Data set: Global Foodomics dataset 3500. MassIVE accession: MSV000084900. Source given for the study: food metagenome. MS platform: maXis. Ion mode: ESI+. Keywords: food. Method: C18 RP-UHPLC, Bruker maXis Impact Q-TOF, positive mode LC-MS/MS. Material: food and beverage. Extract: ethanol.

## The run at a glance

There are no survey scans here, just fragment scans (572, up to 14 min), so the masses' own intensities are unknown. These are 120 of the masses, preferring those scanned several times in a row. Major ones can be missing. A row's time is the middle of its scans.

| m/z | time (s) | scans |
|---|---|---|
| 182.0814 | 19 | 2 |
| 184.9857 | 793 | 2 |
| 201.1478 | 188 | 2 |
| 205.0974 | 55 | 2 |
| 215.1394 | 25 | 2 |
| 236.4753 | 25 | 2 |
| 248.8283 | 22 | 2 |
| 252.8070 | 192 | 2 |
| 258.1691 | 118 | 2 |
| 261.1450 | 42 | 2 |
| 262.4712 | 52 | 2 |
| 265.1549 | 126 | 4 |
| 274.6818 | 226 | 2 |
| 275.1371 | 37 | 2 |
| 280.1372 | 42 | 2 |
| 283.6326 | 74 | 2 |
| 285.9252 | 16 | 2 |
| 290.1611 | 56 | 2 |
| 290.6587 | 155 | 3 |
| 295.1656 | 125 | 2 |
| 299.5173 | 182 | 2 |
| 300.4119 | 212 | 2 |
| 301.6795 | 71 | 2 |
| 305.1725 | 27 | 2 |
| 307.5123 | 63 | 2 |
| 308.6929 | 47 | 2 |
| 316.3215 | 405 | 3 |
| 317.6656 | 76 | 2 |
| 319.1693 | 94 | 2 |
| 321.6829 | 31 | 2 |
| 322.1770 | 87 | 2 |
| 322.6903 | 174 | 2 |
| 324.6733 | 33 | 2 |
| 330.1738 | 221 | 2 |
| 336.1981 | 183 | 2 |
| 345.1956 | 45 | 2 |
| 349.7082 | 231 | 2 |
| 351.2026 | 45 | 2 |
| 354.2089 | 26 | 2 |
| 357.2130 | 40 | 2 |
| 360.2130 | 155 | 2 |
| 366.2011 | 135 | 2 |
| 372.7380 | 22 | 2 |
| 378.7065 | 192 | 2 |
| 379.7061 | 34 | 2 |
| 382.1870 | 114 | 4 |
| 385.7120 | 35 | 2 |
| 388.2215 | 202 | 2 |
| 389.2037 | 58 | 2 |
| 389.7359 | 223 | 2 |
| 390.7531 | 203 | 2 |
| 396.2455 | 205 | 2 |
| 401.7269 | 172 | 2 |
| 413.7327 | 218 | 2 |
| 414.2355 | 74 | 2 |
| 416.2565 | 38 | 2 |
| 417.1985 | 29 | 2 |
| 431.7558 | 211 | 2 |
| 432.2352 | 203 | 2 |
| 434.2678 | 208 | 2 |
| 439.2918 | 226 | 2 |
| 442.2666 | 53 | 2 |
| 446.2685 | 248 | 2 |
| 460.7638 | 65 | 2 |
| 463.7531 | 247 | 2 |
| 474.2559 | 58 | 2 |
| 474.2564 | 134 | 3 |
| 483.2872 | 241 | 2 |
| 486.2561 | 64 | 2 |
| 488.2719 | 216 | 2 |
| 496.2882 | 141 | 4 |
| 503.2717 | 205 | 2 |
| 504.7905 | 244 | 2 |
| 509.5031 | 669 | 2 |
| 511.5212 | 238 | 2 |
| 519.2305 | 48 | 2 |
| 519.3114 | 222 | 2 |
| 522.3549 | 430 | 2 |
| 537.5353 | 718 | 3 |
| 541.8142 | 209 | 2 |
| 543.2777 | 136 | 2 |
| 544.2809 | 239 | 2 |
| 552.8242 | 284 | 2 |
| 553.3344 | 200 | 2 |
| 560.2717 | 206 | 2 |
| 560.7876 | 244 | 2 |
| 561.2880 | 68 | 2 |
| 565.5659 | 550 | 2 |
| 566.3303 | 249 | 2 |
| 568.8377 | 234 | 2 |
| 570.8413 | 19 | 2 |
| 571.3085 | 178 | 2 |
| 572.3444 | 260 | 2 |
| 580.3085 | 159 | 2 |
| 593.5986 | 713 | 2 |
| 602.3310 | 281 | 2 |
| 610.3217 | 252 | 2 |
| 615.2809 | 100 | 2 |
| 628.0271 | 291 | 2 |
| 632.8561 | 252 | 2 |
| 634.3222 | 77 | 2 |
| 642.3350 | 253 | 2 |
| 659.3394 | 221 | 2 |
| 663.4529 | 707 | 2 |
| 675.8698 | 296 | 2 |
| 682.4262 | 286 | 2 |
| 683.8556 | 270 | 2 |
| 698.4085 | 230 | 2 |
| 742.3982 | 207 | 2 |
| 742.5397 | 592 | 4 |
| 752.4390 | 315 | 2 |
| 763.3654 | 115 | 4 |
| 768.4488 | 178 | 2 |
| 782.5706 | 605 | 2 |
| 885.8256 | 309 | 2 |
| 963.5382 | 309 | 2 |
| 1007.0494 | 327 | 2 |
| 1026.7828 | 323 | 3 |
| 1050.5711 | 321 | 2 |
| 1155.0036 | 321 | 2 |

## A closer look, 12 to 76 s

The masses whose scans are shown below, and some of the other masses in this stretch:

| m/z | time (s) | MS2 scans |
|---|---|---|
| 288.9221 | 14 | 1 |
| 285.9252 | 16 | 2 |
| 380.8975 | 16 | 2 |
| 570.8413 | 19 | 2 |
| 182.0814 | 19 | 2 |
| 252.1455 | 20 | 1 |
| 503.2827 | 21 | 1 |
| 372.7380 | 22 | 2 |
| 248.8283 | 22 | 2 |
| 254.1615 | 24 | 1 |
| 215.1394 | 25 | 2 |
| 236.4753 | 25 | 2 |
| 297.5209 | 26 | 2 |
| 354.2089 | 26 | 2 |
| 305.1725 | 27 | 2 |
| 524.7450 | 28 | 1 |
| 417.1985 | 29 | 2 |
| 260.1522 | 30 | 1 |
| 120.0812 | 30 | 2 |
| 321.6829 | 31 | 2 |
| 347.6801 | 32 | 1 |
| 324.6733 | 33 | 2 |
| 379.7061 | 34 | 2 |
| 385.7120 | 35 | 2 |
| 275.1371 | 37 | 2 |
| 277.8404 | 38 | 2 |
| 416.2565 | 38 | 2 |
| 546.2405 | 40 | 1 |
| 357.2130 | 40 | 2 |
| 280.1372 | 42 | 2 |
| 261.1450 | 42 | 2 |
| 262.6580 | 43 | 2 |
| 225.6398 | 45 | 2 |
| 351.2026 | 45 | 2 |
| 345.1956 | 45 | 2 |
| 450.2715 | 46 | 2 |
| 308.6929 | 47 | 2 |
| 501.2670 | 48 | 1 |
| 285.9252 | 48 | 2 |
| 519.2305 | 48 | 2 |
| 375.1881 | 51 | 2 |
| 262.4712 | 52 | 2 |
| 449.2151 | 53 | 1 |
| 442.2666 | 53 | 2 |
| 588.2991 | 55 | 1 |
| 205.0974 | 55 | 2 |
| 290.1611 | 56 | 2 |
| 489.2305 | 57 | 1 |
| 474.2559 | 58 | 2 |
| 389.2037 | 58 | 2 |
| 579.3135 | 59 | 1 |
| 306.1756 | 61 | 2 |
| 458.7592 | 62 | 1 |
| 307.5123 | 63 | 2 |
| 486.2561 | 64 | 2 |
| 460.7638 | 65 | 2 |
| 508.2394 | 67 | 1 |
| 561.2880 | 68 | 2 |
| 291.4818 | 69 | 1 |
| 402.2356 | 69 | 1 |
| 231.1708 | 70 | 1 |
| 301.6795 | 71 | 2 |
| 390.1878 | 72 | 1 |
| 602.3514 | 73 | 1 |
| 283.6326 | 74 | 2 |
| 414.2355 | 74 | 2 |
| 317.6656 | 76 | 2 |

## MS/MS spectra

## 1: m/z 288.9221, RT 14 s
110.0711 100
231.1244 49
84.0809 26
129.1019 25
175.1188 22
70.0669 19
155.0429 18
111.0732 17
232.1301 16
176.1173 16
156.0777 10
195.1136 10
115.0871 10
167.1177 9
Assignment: Fragments with one fitting formula: 84.0809 C5H10N+.

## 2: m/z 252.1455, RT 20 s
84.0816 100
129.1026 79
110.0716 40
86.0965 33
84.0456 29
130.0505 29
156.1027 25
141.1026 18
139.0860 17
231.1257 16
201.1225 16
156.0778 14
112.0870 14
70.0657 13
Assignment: Tentative composition C11H18N5O2+. Another ion of the same compound would help confirm this. Confidence 0.79.
Assigned peaks: 70.0657 C4H8N+; 84.0816 C5H10N+; 86.0965 C5H12N+; 110.0716 C5H8N3+; 112.0870 C5H10N3+; 139.0860 C7H11N2O+; 141.1026 C7H13N2O+; 156.1027 C8H14NO2+ (loss of C3H4N4)

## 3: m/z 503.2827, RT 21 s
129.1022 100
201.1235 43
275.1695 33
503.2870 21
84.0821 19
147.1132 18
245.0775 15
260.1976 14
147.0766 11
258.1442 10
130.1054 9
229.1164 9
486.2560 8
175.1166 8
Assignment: Tentative composition C21H39N6O8+. Confidence 0.53.
Assigned peaks: 147.0766 C5H11N2O3+; 147.1132 C6H15N2O2+; 201.1235 C9H17N2O3+; 258.1442 C11H20N3O4+; 260.1976 C12H26N3O3+; 486.2560 C21H36N5O8+ (loss of NH3); 503.2870 C21H39N6O8+ precursor

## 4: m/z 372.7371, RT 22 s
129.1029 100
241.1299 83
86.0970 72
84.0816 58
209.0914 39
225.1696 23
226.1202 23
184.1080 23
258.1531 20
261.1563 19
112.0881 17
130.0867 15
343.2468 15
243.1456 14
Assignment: Fragments with one fitting formula: 130.0867 C6H12NO2+, 86.0970 C5H12N+.

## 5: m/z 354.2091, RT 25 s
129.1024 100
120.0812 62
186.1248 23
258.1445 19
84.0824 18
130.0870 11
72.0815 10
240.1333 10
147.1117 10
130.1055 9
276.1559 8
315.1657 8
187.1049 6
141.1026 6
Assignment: Fragments with one fitting formula: 141.1026 C7H13N2O+.

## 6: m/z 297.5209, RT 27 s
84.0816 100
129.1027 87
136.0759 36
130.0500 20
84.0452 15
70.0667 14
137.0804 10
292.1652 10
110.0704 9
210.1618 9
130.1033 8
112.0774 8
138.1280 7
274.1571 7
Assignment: Unknown.

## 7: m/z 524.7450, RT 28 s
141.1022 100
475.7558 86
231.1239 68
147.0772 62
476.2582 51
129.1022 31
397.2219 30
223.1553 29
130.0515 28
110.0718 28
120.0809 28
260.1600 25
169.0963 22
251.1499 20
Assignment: Fragments with one fitting formula: 141.1022 C7H13N2O+.

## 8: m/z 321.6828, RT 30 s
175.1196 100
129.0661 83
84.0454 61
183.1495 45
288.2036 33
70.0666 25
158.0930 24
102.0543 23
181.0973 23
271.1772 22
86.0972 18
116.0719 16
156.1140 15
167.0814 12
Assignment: Fragments with one fitting formula: 102.0543 C4H8NO2+.

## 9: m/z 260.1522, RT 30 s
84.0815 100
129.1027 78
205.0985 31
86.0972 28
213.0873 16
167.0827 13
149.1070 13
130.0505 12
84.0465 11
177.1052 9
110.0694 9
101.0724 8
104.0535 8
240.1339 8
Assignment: Fragments with one fitting formula: 149.1070 C9H13N2+.

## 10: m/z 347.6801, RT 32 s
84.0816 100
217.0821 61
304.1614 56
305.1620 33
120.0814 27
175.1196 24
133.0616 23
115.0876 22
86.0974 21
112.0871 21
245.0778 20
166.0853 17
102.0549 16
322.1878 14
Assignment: Fragments with one fitting formula: 112.0871 C5H10N3+, 102.0549 C4H8NO2+.

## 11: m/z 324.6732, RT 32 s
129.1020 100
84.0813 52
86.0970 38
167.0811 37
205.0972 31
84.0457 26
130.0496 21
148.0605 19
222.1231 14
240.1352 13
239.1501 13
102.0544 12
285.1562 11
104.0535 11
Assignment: Fragments with one fitting formula: 102.0544 C4H8NO2+, 86.0970 C5H12N+, 84.0813 C5H10N+.

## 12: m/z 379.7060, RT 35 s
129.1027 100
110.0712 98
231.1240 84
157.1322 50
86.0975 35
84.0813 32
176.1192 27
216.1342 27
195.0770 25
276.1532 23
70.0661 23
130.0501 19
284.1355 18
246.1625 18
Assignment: Fragments with one fitting formula: 130.0501 C5H8NO3+, 110.0712 C5H8N3+, 84.0813 C5H10N+.

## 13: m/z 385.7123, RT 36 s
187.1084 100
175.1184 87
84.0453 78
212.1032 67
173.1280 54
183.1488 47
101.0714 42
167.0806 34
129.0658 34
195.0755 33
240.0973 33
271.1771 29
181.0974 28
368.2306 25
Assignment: Fragments with one fitting formula: 129.0658 C5H9N2O2+, 101.0714 C4H9N2O+.

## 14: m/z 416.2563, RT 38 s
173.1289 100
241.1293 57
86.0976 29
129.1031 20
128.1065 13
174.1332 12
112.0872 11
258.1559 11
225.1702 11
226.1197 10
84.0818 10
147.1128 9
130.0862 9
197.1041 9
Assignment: Fragments with one fitting formula: 147.1128 C6H15N2O2+, 130.0862 C6H12NO2+.

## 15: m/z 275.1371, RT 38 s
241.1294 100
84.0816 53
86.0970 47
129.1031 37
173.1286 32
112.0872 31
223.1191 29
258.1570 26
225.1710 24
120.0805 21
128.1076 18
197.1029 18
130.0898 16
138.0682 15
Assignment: Tentative composition C13H20N2NaO3+. Another ion of the same compound would help confirm this. Confidence 0.72.
Assigned peaks: 84.0816 C5H10N+; 86.0970 C5H12N+; 128.1076 C7H14NO+; 138.0682 C8H10O2+•; 173.1286 C8H17N2O2+

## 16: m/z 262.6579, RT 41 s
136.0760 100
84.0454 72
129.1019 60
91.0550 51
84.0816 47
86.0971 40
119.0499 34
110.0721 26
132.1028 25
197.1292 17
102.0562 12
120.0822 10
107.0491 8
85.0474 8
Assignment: No confident match or formula.

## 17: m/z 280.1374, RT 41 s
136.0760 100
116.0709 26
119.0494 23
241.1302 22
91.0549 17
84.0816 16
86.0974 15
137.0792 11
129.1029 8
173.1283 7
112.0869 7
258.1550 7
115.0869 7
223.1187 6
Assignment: Likely tyrosyl-proline, NC(Cc1ccc(O)cc1)C(=O)N1CCCC1C(=O)O or a close isomer (C14H18N2O4, [M+H]+). Confidence 0.80. Likely class: Carboxylic acids and derivatives. What was isolated is the M+1 isotope of that ion.

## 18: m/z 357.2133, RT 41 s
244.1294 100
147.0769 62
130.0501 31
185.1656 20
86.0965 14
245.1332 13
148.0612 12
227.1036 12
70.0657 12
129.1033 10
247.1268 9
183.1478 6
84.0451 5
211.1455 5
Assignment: [M+H]+ of C16H28N4O5; a weak lead is Ile-Pro-Gln, CCC(C)C(N)C(=O)N1CCCC1C(=O)NC(CCC(N)=O)C(=O)O or something close to it. Confidence 0.51.
Assigned peaks: 70.0657 C4H8N+; 84.0451 C4H6NO+; 86.0965 C5H12N+; 130.0501 C5H8NO3+; 147.0769 C5H11N2O3+; 148.0612 C5H10NO4+; 185.1656 C10H21N2O+; 227.1036 C10H15N2O4+; 244.1294 C10H18N3O4+
Possible structures for C16H28N4O5 [M+H]+ (probability): 0.08 Ile-Pro-Gln, CCC(C)C(N)C(=O)N1CCCC1C(=O)NC(CCC(N)=O)C(=O)O; 0.06 Leu-Pro-Gln, CC(C)CC(N)C(=O)N1CCCC1C(=O)NC(CCC(N)=O)C(=O)O; 0.86 not listed

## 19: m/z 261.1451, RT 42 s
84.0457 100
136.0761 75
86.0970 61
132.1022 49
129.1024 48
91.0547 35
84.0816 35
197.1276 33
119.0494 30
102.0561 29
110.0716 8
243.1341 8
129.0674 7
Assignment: C11H21N2O5+; most likely C11H20N2O5 as [M+H]+. No structure assigned. Confidence 1.00. Likely class: Carboxylic acids and derivatives.
Assigned peaks: 84.0816 C5H10N+; 86.0970 C5H12N+; 91.0547 C7H7+; 119.0494 C8H7O+; 132.1022 C6H14NO2+; 197.1276 C10H17N2O2+ (loss of CH2O2 + H2O); 243.1341 C11H19N2O4+ (loss of H2O)

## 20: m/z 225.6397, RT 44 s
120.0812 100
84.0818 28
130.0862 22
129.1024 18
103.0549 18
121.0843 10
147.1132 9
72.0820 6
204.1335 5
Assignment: Unknown.

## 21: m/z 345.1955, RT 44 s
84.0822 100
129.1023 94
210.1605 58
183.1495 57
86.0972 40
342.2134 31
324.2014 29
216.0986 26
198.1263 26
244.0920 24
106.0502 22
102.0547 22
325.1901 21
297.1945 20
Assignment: Fragments with one fitting formula: 106.0502 C3H8NO3+, 102.0547 C4H8NO2+.

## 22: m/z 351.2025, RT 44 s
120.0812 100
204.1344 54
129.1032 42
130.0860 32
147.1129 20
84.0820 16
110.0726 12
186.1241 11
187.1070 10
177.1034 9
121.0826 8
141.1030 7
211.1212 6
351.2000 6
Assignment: Likely phenylalanylglycyllysine, NCCCCC(NC(=O)CNC(=O)C(N)Cc1ccccc1)C(=O)O or a close isomer (C17H26N4O4, [M+H]+). Confidence 0.74. Likely class: Polypeptides.
Assigned peaks: 130.0860 C6H12NO2+; 141.1030 C7H13N2O+; 147.1129 C6H15N2O2+; 186.1241 C8H16N3O2+; 187.1070 C8H15N2O3+; 204.1344 C8H18N3O3+; 351.2000 C17H27N4O4+ precursor

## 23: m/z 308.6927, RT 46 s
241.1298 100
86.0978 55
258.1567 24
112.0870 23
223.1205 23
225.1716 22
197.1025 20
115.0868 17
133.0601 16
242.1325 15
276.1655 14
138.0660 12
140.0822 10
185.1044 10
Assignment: Unknown.

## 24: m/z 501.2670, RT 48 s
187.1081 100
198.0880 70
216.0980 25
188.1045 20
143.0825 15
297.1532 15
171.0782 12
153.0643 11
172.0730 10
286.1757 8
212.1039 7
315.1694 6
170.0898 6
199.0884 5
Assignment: Tentative composition C21H37N6O8+. Confidence 0.55.
Assigned peaks: 153.0643 C5H7N5O+•; 171.0782 C10H9N3+•; 187.1081 C8H15N2O3+; 198.0880 C8H12N3O3+; 216.0980 C8H14N3O4+; 286.1757 C13H24N3O4+; 315.1694 C18H23N2O3+

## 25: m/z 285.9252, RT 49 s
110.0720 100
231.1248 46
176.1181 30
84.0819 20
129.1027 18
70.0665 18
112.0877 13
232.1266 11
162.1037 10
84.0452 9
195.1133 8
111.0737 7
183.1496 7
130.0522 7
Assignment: No confident match or formula.

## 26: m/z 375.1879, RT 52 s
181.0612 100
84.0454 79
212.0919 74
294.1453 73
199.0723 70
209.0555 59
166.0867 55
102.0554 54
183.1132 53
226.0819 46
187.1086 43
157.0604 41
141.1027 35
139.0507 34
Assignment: [M+H]+ of C15H26N4O7; a weak lead is Glu-Asn-Leu, CC(C)CC(NC(=O)C(CC(N)=O)NC(=O)C(N)CCC(=O)O)C(=O)O or something close to it. Confidence 0.51.
Assigned peaks: 102.0554 C4H8NO2+; 139.0507 C6H7N2O2+; 141.1027 C7H13N2O+; 157.0604 C6H9N2O3+; 166.0867 C9H12NO2+; 181.0612 C8H9N2O3+; 183.1132 C9H15N2O2+; 187.1086 C8H15N2O3+; 212.0919 C10H14NO4+; 226.0819 C9H12N3O4+; 294.1453 C14H20N3O4+
Possible structures for C15H26N4O7 [M+H]+ (probability): 0.21 Glu-Asn-Leu, CC(C)CC(NC(=O)C(CC(N)=O)NC(=O)C(N)CCC(=O)O)C(=O)O; 0.07 Glu-Asn-Ile, CCC(C)C(NC(=O)C(CC(N)=O)NC(=O)C(N)CCC(=O)O)C(=O)O; 0.72 not listed

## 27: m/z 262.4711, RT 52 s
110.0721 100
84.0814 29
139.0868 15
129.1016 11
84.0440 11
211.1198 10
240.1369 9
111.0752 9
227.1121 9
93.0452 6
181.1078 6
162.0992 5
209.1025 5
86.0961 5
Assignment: No confident match or formula.

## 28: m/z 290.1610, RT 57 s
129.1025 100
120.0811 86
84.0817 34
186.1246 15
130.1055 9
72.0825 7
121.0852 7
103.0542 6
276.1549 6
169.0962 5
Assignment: Fragments with one fitting formula: 103.0542 C8H7+.

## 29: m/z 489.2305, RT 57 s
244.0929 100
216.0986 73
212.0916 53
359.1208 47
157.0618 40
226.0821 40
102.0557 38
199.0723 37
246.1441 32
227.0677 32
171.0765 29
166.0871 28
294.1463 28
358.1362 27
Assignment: [M+H]+ of C19H32N6O9; a weak lead is CCC(C)C(NC(=O)C(CC(N)=O)NC(=O)C(CCC(=O)O)NC(=O)C(N)CC(N)=O)C(=O)O or something close to it. Confidence 0.52.
Assigned peaks: 102.0557 C4H8NO2+; 166.0871 C9H12NO2+; 171.0765 C7H11N2O3+; 199.0723 C9H7N6+; 212.0916 C10H14NO4+; 216.0986 C8H14N3O4+; 226.0821 C9H12N3O4+; 227.0677 C10H7N6O+; 244.0929 C9H14N3O5+; 246.1441 C10H20N3O4+; 358.1362 C13H20N5O7+
Possible structures for C19H32N6O9 [M+H]+ (probability): 0.25 CCC(C)C(NC(=O)C(CC(N)=O)NC(=O)C(CCC(=O)O)NC(=O)C(N)CC(N)=O)C(=O)O; 0.08 CC(C)CC(NC(=O)C(CC(N)=O)NC(=O)C(CCC(=O)O)NC(=O)C(N)CC(N)=O)C(=O)O (in silico); 0.67 not listed

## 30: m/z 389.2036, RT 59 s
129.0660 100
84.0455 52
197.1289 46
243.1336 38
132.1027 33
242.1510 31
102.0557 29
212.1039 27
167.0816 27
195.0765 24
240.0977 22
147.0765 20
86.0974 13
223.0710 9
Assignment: [M+H]+ of C16H28N4O7; a weak lead is Glu-Gln-Leu, CC(C)CC(NC(=O)C(CCC(N)=O)NC(=O)C(N)CCC(=O)O)C(=O)O or something close to it. Confidence 0.51.
Assigned peaks: 102.0557 C4H8NO2+; 129.0660 C5H9N2O2+; 132.1027 C6H14NO2+; 147.0765 C5H11N2O3+; 167.0816 C8H11N2O2+; 195.0765 C9H11N2O3+; 197.1289 C10H17N2O2+; 212.1039 C11H16O4+•; 240.0977 C10H14N3O4+; 243.1336 C11H19N2O4+
Possible structures for C16H28N4O7 [M+H]+ (probability): 0.24 Glu-Gln-Leu, CC(C)CC(NC(=O)C(CCC(N)=O)NC(=O)C(N)CCC(=O)O)C(=O)O; 0.06 Glu-Gln-Ile, CCC(C)C(NC(=O)C(CCC(N)=O)NC(=O)C(N)CCC(=O)O)C(=O)O; 0.03 Gln-Glu-Leu, CC(C)CC(NC(=O)C(CCC(=O)O)NC(=O)C(N)CCC(N)=O)C(=O)O; 0.67 not listed

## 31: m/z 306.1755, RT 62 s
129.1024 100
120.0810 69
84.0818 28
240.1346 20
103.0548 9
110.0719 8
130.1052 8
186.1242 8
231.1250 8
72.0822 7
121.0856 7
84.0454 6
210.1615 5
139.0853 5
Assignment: Fragments with one fitting formula: 103.0548 C8H7+.

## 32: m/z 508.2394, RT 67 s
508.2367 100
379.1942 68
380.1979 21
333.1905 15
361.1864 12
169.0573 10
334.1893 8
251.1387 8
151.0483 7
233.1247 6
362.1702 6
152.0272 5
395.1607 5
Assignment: C21H35N5NaO8+; most likely C21H35N5O8 as [M+Na]+. No structure assigned. Another ion of the same compound would help confirm this. Confidence 0.71.
Assigned peaks: 151.0483 C5H8N2NaO2+; 233.1247 C8H17N4O4+; 251.1387 C13H19N2O3+; 362.1702 C18H24N3O5+; 379.1942 C16H28N4NaO5+; 508.2367 C21H35N5NaO8+ precursor

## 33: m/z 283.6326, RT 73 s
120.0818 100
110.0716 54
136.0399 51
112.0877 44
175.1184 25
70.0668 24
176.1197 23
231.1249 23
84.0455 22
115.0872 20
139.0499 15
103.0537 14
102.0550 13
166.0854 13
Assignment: Unassigned.

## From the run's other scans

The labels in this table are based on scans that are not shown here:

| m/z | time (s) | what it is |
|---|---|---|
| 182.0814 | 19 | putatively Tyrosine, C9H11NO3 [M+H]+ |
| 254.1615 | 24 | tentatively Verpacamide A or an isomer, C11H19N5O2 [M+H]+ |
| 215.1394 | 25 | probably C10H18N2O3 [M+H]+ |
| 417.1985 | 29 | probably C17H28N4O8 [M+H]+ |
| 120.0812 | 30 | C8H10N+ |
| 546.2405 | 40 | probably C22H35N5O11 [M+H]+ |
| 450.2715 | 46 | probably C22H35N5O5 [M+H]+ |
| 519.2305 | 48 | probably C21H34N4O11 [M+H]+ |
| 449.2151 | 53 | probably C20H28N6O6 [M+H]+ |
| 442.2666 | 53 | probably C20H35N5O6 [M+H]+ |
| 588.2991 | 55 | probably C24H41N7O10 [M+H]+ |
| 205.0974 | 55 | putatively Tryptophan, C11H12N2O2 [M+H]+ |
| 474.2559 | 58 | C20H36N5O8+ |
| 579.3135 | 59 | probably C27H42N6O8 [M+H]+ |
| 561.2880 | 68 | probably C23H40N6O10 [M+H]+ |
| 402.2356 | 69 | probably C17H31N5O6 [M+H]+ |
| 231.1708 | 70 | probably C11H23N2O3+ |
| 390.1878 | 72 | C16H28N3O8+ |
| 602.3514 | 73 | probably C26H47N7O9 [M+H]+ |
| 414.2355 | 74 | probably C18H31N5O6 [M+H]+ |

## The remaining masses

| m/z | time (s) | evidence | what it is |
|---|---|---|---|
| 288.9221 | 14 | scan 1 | unassigned |
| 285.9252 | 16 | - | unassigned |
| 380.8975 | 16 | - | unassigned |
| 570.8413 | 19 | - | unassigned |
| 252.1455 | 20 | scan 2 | tentatively C11H18N5O2+ |
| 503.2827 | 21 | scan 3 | tentatively C21H39N6O8+ |
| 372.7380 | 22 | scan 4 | unassigned |
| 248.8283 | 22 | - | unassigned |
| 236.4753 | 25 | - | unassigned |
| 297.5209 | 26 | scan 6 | unassigned |
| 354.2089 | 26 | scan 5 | unassigned |
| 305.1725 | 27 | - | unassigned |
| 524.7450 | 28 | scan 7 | unassigned |
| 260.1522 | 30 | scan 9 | unassigned |
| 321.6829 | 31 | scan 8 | unassigned |
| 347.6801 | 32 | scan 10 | unassigned |
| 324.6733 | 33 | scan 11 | unassigned |
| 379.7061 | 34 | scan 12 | unassigned |
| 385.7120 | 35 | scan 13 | unassigned |
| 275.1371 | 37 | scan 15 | tentatively C13H20N2NaO3+ |
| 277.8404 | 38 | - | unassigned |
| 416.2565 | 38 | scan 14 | unassigned |
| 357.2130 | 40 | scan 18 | tentatively Ile-Pro-Gln or an isomer, C16H28N4O5 [M+H]+ |
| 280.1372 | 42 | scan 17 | perhaps an isotope peak of C14H19N2O4+ |
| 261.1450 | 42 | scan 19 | probably C11H20N2O5 [M+H]+ |
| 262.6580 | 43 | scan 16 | unassigned |
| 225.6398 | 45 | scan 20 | unassigned |
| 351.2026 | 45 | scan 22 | likely phenylalanylglycyllysine or an isomer, C17H26N4O4 [M+H]+ |
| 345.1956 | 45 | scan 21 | unassigned |
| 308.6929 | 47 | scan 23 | unassigned |
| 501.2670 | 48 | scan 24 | tentatively C21H37N6O8+ |
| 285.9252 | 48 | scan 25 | unassigned |
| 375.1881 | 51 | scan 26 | tentatively Glu-Asn-Leu or an isomer, C15H26N4O7 [M+H]+ |
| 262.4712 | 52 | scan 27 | unassigned |
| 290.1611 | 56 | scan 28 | unassigned |
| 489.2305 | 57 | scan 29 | tentatively CCC(C)C(NC(=O)C(CC(N)=O)NC(=O)C(CCC(=O)O)NC(=O)C(N)CC(N)=O)C(=O)O or an isomer, C19H32N6O9 [M+H]+ |
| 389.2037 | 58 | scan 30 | tentatively Glu-Gln-Leu or an isomer, C16H28N4O7 [M+H]+ |
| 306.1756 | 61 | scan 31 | unassigned |
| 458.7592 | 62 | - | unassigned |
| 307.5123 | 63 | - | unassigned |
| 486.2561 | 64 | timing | probably [M+H]+ of the molecule that gives 508.2394 (C21H35N5O8) |
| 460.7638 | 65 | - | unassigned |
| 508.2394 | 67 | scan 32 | probably C21H35N5O8 [M+Na]+ |
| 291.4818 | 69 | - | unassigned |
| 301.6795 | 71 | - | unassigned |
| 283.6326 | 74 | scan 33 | unassigned |
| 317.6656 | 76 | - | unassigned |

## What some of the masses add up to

- At 67 s, 2 masses probably come from one molecule, C21H35N5O8: 508.2394 [M+Na]+ and 486.2561 [M+H]+.